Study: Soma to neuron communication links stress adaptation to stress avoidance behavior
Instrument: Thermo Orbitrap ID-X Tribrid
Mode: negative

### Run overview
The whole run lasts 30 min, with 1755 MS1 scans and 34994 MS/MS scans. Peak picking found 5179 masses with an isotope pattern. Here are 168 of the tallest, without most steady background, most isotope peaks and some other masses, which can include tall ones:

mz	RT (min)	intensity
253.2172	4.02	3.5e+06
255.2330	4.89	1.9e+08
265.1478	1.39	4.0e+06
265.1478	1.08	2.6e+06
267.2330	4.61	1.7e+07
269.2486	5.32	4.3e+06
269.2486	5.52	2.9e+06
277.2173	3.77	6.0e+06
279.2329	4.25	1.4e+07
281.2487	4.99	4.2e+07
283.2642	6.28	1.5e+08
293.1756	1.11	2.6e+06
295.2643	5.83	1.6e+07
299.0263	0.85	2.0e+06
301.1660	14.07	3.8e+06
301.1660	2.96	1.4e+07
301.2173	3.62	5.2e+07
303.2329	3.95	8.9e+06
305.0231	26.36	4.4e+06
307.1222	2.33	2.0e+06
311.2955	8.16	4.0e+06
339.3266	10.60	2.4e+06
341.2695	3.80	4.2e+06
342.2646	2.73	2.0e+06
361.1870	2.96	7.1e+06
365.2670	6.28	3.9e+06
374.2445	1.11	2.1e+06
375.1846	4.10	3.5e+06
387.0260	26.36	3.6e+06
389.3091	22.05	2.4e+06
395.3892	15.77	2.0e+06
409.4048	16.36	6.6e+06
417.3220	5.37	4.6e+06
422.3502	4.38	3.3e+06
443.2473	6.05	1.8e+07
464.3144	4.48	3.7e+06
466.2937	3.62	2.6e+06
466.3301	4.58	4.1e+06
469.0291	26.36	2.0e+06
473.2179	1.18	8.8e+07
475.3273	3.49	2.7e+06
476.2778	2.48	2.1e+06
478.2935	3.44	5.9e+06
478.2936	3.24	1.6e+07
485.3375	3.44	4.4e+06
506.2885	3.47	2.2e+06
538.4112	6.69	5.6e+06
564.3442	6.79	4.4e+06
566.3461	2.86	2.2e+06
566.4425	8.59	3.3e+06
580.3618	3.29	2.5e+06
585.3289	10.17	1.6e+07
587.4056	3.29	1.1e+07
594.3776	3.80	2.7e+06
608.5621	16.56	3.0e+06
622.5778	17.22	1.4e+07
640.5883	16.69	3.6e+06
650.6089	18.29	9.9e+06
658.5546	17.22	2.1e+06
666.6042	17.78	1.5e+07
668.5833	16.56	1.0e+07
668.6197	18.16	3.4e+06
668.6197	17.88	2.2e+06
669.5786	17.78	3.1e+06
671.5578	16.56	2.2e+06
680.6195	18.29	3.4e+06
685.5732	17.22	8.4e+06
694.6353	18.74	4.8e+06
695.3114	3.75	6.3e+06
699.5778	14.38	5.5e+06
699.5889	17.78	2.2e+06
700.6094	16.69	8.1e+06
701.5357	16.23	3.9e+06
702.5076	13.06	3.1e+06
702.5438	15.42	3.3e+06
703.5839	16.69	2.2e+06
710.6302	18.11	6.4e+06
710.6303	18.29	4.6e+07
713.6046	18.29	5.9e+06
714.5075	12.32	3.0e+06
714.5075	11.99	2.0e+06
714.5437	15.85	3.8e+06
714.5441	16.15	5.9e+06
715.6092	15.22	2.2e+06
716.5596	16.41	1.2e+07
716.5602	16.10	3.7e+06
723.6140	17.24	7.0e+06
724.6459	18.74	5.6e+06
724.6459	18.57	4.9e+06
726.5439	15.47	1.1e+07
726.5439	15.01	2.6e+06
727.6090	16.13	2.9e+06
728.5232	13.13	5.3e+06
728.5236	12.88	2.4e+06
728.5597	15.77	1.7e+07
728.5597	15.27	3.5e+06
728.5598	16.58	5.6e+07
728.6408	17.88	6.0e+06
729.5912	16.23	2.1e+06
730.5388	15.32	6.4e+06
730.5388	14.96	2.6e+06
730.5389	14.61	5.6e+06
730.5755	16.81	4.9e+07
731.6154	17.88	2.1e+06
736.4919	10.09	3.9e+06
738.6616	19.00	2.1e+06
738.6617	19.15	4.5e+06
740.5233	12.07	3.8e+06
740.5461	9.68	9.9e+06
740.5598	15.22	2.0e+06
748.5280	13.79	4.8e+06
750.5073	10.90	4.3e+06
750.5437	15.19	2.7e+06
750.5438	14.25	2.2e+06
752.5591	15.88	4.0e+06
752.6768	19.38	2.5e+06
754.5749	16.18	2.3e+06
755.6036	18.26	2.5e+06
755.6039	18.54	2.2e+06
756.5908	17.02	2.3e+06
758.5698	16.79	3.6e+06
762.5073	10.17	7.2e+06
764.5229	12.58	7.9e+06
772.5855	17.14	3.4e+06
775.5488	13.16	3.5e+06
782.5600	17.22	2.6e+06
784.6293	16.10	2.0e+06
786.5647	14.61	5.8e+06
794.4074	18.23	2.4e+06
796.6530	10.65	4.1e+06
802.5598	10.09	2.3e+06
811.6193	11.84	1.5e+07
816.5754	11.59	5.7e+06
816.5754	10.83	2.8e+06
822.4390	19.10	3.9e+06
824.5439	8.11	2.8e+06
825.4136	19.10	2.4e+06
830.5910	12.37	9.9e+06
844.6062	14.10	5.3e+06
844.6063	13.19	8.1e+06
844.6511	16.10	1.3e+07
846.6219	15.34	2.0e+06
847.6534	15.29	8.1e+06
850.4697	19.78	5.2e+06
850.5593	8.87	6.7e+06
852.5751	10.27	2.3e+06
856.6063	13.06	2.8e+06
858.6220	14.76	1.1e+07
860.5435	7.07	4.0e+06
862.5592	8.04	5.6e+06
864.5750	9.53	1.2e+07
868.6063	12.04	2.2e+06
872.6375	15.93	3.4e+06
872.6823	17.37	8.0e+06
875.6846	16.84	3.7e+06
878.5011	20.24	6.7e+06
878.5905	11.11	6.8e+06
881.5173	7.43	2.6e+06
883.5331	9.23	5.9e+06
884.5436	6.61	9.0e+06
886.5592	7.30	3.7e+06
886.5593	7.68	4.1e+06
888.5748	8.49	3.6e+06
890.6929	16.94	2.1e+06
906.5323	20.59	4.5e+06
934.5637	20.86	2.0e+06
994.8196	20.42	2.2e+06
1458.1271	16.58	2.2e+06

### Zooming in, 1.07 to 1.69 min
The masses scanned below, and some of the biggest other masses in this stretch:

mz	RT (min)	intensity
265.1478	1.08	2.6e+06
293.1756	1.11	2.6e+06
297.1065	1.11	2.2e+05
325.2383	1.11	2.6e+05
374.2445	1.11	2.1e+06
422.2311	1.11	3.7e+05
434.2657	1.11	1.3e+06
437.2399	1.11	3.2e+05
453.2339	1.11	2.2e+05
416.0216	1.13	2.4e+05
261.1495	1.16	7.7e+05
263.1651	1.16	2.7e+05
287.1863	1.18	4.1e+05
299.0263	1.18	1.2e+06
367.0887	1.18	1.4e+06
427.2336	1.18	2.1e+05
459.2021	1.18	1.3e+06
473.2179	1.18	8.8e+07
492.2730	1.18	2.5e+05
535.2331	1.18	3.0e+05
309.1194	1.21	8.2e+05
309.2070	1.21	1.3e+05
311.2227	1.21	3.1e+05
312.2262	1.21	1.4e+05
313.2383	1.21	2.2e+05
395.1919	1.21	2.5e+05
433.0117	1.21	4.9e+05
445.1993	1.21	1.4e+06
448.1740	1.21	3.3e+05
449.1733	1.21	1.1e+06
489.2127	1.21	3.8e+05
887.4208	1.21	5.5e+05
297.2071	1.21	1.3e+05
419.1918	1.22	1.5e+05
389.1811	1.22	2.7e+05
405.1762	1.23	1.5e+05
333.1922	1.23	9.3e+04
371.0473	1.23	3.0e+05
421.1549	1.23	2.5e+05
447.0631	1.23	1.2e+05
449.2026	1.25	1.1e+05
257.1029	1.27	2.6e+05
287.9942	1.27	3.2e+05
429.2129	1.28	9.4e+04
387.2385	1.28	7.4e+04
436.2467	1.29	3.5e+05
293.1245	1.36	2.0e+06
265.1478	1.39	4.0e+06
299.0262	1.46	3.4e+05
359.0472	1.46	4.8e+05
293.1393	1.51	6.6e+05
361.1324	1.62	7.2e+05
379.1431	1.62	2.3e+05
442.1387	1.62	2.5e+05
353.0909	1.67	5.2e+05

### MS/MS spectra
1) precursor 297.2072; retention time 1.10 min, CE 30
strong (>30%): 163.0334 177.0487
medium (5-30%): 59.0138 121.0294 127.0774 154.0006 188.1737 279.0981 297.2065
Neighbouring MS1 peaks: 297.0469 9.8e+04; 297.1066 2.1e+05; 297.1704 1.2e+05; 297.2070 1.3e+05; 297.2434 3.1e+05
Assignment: Ion formula C17H29O4-; adduct and structure open. This scan alone may not settle the call. The spectrum may be mixed.

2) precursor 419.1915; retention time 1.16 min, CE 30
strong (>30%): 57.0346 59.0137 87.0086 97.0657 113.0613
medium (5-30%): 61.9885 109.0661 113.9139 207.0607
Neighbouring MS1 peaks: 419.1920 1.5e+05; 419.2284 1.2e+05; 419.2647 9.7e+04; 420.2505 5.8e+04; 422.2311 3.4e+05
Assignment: Ion formula C19H31O10-; adduct and structure open. (p = 0.96).
Fragment ions:
57.0346 = C3H5O-
59.0137 = C2H3O2-
87.0086 = C3H3O3-
97.0657 = C6H9O-
109.0661 = C7H9O-
113.0613 = C6H9O2-

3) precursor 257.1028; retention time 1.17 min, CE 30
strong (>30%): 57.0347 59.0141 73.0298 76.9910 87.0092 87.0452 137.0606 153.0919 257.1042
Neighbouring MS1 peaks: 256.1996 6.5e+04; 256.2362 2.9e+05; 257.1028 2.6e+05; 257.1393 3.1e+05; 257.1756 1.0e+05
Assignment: Ion formula C12H17O6-; adduct and structure open. (p = 0.99).
Fragment ions:
57.0347 = C3H5O-
59.0141 = C2H3O2-
73.0298 = C3H5O2-
87.0092 = C3H3O3-
87.0452 = C4H7O2-
137.0606 = C8H9O2-
153.0919 = C9H13O2-
257.1042 = C12H17O6- precursor

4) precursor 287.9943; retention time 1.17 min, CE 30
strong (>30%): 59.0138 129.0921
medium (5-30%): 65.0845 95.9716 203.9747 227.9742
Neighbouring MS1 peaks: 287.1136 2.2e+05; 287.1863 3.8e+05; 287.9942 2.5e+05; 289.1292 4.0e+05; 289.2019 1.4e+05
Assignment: Neutral losses: C2H4O2 to 227.9742.

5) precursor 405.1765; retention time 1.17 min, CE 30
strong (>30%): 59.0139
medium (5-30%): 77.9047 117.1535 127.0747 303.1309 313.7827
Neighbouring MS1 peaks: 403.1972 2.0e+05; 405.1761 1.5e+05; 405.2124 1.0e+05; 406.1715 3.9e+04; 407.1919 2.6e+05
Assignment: Ion formula C18H29O10-; adduct and structure open. This scan alone may not settle the call.

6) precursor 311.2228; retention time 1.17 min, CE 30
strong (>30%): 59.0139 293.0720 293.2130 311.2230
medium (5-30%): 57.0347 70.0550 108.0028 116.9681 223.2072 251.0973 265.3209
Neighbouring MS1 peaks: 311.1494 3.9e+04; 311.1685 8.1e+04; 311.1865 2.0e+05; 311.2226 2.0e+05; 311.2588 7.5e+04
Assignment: Tentative composition C18H31O4-. This scan alone may not settle the call. (p = 0.87) The spectrum may be mixed.
Fragment ions:
57.0347 = C3H5O-
59.0139 = C2H3O2-
223.2072 = C15H27O-
293.2130 = C18H29O3-
311.2230 = C18H31O4- precursor
Candidates for C18H32O4 [M-H]-, with the chance of each:
Seimatopolide B, CCCCCCCCCC1CCC(O)C=CC(O)CC(=O)O1 0.13
not listed 0.87

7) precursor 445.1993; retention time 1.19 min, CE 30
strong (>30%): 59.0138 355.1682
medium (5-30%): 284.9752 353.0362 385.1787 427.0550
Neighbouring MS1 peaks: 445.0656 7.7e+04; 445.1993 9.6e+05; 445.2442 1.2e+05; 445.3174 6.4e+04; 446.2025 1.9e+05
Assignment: Level 4: C21H34O8P-.
Fragment ions:
59.0138 = C2H3O2-
355.1682 = C18H28O5P-
385.1787 = C19H30O6P-

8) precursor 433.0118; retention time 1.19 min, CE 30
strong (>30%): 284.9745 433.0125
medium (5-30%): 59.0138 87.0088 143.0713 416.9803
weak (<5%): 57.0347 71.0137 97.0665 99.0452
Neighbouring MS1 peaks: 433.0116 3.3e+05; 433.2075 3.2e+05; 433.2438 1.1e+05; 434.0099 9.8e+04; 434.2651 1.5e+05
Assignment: Not annotated. The spectrum may be mixed.

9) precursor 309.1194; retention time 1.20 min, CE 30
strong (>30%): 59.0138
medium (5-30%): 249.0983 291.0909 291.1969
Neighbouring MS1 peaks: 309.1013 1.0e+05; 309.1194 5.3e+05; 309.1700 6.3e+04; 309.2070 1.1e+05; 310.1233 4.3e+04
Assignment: Neutral losses: C2H4O2 to 249.0983. Formula candidates: C12H21O9-, score 0.58. Top candidate: [M-H]- of C12H22O9. Under C12H21O9-: assigned ions: 249.0983 C10H17O7-, 59.0138 C2H3O2-.

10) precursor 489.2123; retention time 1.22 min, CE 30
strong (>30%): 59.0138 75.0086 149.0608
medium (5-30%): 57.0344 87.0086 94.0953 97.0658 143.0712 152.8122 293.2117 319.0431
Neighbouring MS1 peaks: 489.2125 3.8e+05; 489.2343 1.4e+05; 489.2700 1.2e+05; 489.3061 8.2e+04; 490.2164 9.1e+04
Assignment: Tentative composition C26H33O9-. This scan alone may not settle the call. (p = 0.78).
Fragment ions:
57.0344 = C3H5O-
59.0138 = C2H3O2-
75.0086 = C2H3O3-
87.0086 = C3H3O3-
97.0658 = C6H9O-
143.0712 = C7H11O3-
149.0608 = C9H9O2-
293.2117 = C18H29O3-

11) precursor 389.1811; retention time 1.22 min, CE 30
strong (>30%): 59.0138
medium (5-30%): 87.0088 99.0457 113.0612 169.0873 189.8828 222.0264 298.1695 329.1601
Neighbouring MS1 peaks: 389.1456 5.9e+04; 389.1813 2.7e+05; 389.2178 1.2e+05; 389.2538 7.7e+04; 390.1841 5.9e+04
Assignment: Ion formula C18H29O9-; adduct and structure open. (p = 0.98).
Fragment ions:
59.0138 = C2H3O2-
87.0088 = C3H3O3-
99.0457 = C5H7O2-
113.0612 = C6H9O2-
169.0873 = C9H13O3-
329.1601 = C16H25O7-

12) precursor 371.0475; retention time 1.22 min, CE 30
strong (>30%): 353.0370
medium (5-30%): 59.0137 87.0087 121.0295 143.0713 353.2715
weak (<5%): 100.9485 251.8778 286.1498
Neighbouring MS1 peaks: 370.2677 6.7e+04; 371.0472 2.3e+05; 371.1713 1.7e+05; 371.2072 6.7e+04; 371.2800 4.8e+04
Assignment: Neutral losses: H2O to 353.0370. Formula candidates: C12H11N4O10-, score 0.79; C23H12ClO3-, score 0.18. Top candidate: [M-H]- of C12H12N4O10. Under C12H11N4O10-: fragment formulas: 353.0370 C12H9N4O9-, 121.0295 C7H5O2-, 87.0087 C3H3O3-, 59.0137 C2H3O2-. The spectrum may be mixed.

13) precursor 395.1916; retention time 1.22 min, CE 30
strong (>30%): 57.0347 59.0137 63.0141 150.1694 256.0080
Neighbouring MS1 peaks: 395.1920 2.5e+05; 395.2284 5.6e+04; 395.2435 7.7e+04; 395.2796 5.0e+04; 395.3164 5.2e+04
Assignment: Ion formula C17H31O10-; adduct and structure open. This scan alone may not settle the call. (p = 0.91).
Fragment ions:
57.0347 = C3H5O-
59.0137 = C2H3O2-

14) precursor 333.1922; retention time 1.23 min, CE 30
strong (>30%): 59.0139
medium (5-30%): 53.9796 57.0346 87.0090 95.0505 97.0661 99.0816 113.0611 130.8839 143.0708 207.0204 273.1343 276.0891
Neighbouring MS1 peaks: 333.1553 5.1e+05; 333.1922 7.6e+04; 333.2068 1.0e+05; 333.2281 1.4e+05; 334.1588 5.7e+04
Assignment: Ion formula C16H29O7-; adduct and structure open. Another ion of the same compound would help confirm this. (p = 0.95).
Fragment ions:
57.0346 = C3H5O-
59.0139 = C2H3O2-
87.0090 = C3H3O3-
95.0505 = C6H7O-
97.0661 = C6H9O-
99.0816 = C6H11O-
113.0611 = C6H9O2-
143.0708 = C7H11O3-
273.1343 = C13H21O6-

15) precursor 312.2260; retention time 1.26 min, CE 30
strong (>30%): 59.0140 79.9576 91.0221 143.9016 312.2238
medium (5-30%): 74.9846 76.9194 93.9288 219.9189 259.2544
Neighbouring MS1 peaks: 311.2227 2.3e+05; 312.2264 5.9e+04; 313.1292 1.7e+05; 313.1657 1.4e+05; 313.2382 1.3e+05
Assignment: Tentative composition C18H31O4-. The selected precursor is its M+1 isotope peak.

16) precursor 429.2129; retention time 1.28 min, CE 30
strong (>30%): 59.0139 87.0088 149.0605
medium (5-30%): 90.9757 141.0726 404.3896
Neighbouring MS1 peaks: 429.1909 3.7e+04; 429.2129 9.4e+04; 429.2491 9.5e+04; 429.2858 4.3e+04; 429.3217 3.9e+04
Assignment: Ion formula C21H33O9-; adduct and structure open. (p = 0.93).
Fragment ions:
59.0139 = C2H3O2-
87.0088 = C3H3O3-
149.0605 = C9H9O2-

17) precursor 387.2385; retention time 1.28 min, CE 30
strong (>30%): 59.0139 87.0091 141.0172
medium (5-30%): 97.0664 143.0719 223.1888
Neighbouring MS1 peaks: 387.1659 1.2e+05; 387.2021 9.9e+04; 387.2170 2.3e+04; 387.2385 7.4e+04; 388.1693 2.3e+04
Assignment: Ion formula C20H35O7-; adduct and structure open. Another ion of the same compound would help confirm this. (p = 0.92).
Fragment ions:
59.0139 = C2H3O2-
87.0091 = C3H3O3-
97.0664 = C6H9O-
143.0719 = C7H11O3-

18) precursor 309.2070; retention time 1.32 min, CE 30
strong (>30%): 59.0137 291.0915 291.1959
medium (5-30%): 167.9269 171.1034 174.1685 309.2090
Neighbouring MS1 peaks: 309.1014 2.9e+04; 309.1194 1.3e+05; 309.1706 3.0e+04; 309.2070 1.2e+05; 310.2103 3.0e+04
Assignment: Tentative composition C18H29O4-. (p = 0.80) The spectrum may be mixed.
Fragment ions:
59.0137 = C2H3O2-
171.1034 = C9H15O3-
291.1959 = C18H27O3-
309.2090 = C18H29O4- precursor

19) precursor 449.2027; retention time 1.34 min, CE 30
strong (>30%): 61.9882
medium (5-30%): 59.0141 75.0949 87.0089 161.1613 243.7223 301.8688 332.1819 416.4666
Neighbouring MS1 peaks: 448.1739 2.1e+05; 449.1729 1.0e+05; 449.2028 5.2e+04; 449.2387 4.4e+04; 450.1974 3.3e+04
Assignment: Ion formula C20H33O11-; adduct and structure open. Another ion of the same compound would help confirm this. Some main peaks are unassigned, so the spectrum may be mixed. The spectrum may be mixed.

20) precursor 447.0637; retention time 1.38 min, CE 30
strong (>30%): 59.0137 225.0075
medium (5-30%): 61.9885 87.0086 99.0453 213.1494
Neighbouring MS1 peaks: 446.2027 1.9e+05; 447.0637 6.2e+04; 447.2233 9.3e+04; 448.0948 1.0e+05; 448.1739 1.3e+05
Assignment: Unknown. The spectrum may be mixed.

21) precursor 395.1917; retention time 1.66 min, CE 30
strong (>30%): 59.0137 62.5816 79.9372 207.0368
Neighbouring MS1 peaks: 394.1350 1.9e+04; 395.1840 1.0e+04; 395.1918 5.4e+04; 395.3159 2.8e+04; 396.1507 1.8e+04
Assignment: Tentative composition C17H31O10-. Another ion of the same compound would help confirm this. Some main peaks are unassigned, so the spectrum may be mixed. The spectrum may be mixed.

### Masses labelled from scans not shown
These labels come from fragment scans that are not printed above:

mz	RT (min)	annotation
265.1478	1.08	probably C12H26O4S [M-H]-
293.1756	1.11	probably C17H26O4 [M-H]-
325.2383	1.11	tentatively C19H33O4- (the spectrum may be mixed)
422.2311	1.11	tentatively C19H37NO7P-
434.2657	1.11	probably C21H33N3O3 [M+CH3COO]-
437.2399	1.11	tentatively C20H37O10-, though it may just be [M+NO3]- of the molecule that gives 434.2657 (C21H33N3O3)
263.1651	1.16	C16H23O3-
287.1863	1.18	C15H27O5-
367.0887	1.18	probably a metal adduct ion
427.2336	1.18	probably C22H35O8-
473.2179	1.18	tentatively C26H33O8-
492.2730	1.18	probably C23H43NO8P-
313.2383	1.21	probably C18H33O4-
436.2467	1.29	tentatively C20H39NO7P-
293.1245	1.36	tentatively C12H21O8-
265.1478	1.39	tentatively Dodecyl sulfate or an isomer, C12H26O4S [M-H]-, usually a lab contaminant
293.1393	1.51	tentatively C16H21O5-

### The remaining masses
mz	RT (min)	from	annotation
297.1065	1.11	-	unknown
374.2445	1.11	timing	probably [M-H]- of the molecule that gives 434.2657 (C21H33N3O3)
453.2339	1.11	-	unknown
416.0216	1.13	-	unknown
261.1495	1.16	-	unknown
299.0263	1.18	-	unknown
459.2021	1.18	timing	probably [M+HCOO]- of the molecule that gives 473.2179 (tentatively C24H30O6)
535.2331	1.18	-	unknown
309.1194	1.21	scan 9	unknown
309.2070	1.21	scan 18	tentatively C18H29O4- (the spectrum may be mixed)
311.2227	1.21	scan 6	tentatively C18H31O4- (the spectrum may be mixed)
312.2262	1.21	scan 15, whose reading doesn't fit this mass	unknown
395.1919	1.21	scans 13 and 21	probably C17H31O10-
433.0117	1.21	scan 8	unknown
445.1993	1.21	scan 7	C21H34O8P-, which with 421.1549 and 448.1740 fits [M+CH3COO]- of C19H31O6P
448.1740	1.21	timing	probably [M+NO3]- of the molecule that gives 445.1993 (C19H31O6P)
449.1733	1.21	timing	probably [M+Cl]- of the molecule that gives 473.2179 (tentatively C24H30O6)
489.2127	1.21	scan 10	tentatively C26H33O9-
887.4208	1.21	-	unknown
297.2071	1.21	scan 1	probably C17H29O4- (the spectrum may be mixed)
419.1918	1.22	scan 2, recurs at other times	C19H31O10- (perhaps background, or a peak's tail)
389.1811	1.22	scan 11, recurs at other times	C18H29O9- (perhaps background, or a peak's tail)
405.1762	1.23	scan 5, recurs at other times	probably C18H29O10- (perhaps background, or a peak's tail)
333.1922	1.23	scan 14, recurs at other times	probably C16H29O7- (perhaps background, or a peak's tail)
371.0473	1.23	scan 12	unknown
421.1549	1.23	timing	probably [M+Cl]- of the molecule that gives 445.1993 (C19H31O6P)
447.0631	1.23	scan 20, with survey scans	probably an isotope peak of 445.0659
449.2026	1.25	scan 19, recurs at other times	probably C20H33O11- (the spectrum may be mixed) (perhaps background, or a peak's tail)
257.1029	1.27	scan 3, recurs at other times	C12H17O6- (perhaps background, or a peak's tail)
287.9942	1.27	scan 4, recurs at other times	unknown (perhaps background, or a peak's tail)
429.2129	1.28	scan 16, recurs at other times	C21H33O9- (perhaps background, or a peak's tail)
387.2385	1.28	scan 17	probably C20H35O7-
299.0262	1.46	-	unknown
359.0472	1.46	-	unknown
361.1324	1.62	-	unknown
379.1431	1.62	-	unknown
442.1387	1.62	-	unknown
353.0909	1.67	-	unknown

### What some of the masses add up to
- At 1.11 min, 2 masses probably come from one molecule, C21H33N3O3: 434.2657 [M+CH3COO]- and 374.2445 [M-H]-.
- At 1.18 min, 3 masses probably come from one molecule, C24H30O6: 473.2179 [M+CH3COO]-, 459.2021 [M+HCOO]- and 449.1733 [M+Cl]-.
- At 1.21 min, 3 masses probably come from one molecule, C19H31O6P: 445.1993 [M+CH3COO]-, 421.1549 [M+Cl]- and 448.1740 [M+NO3]-.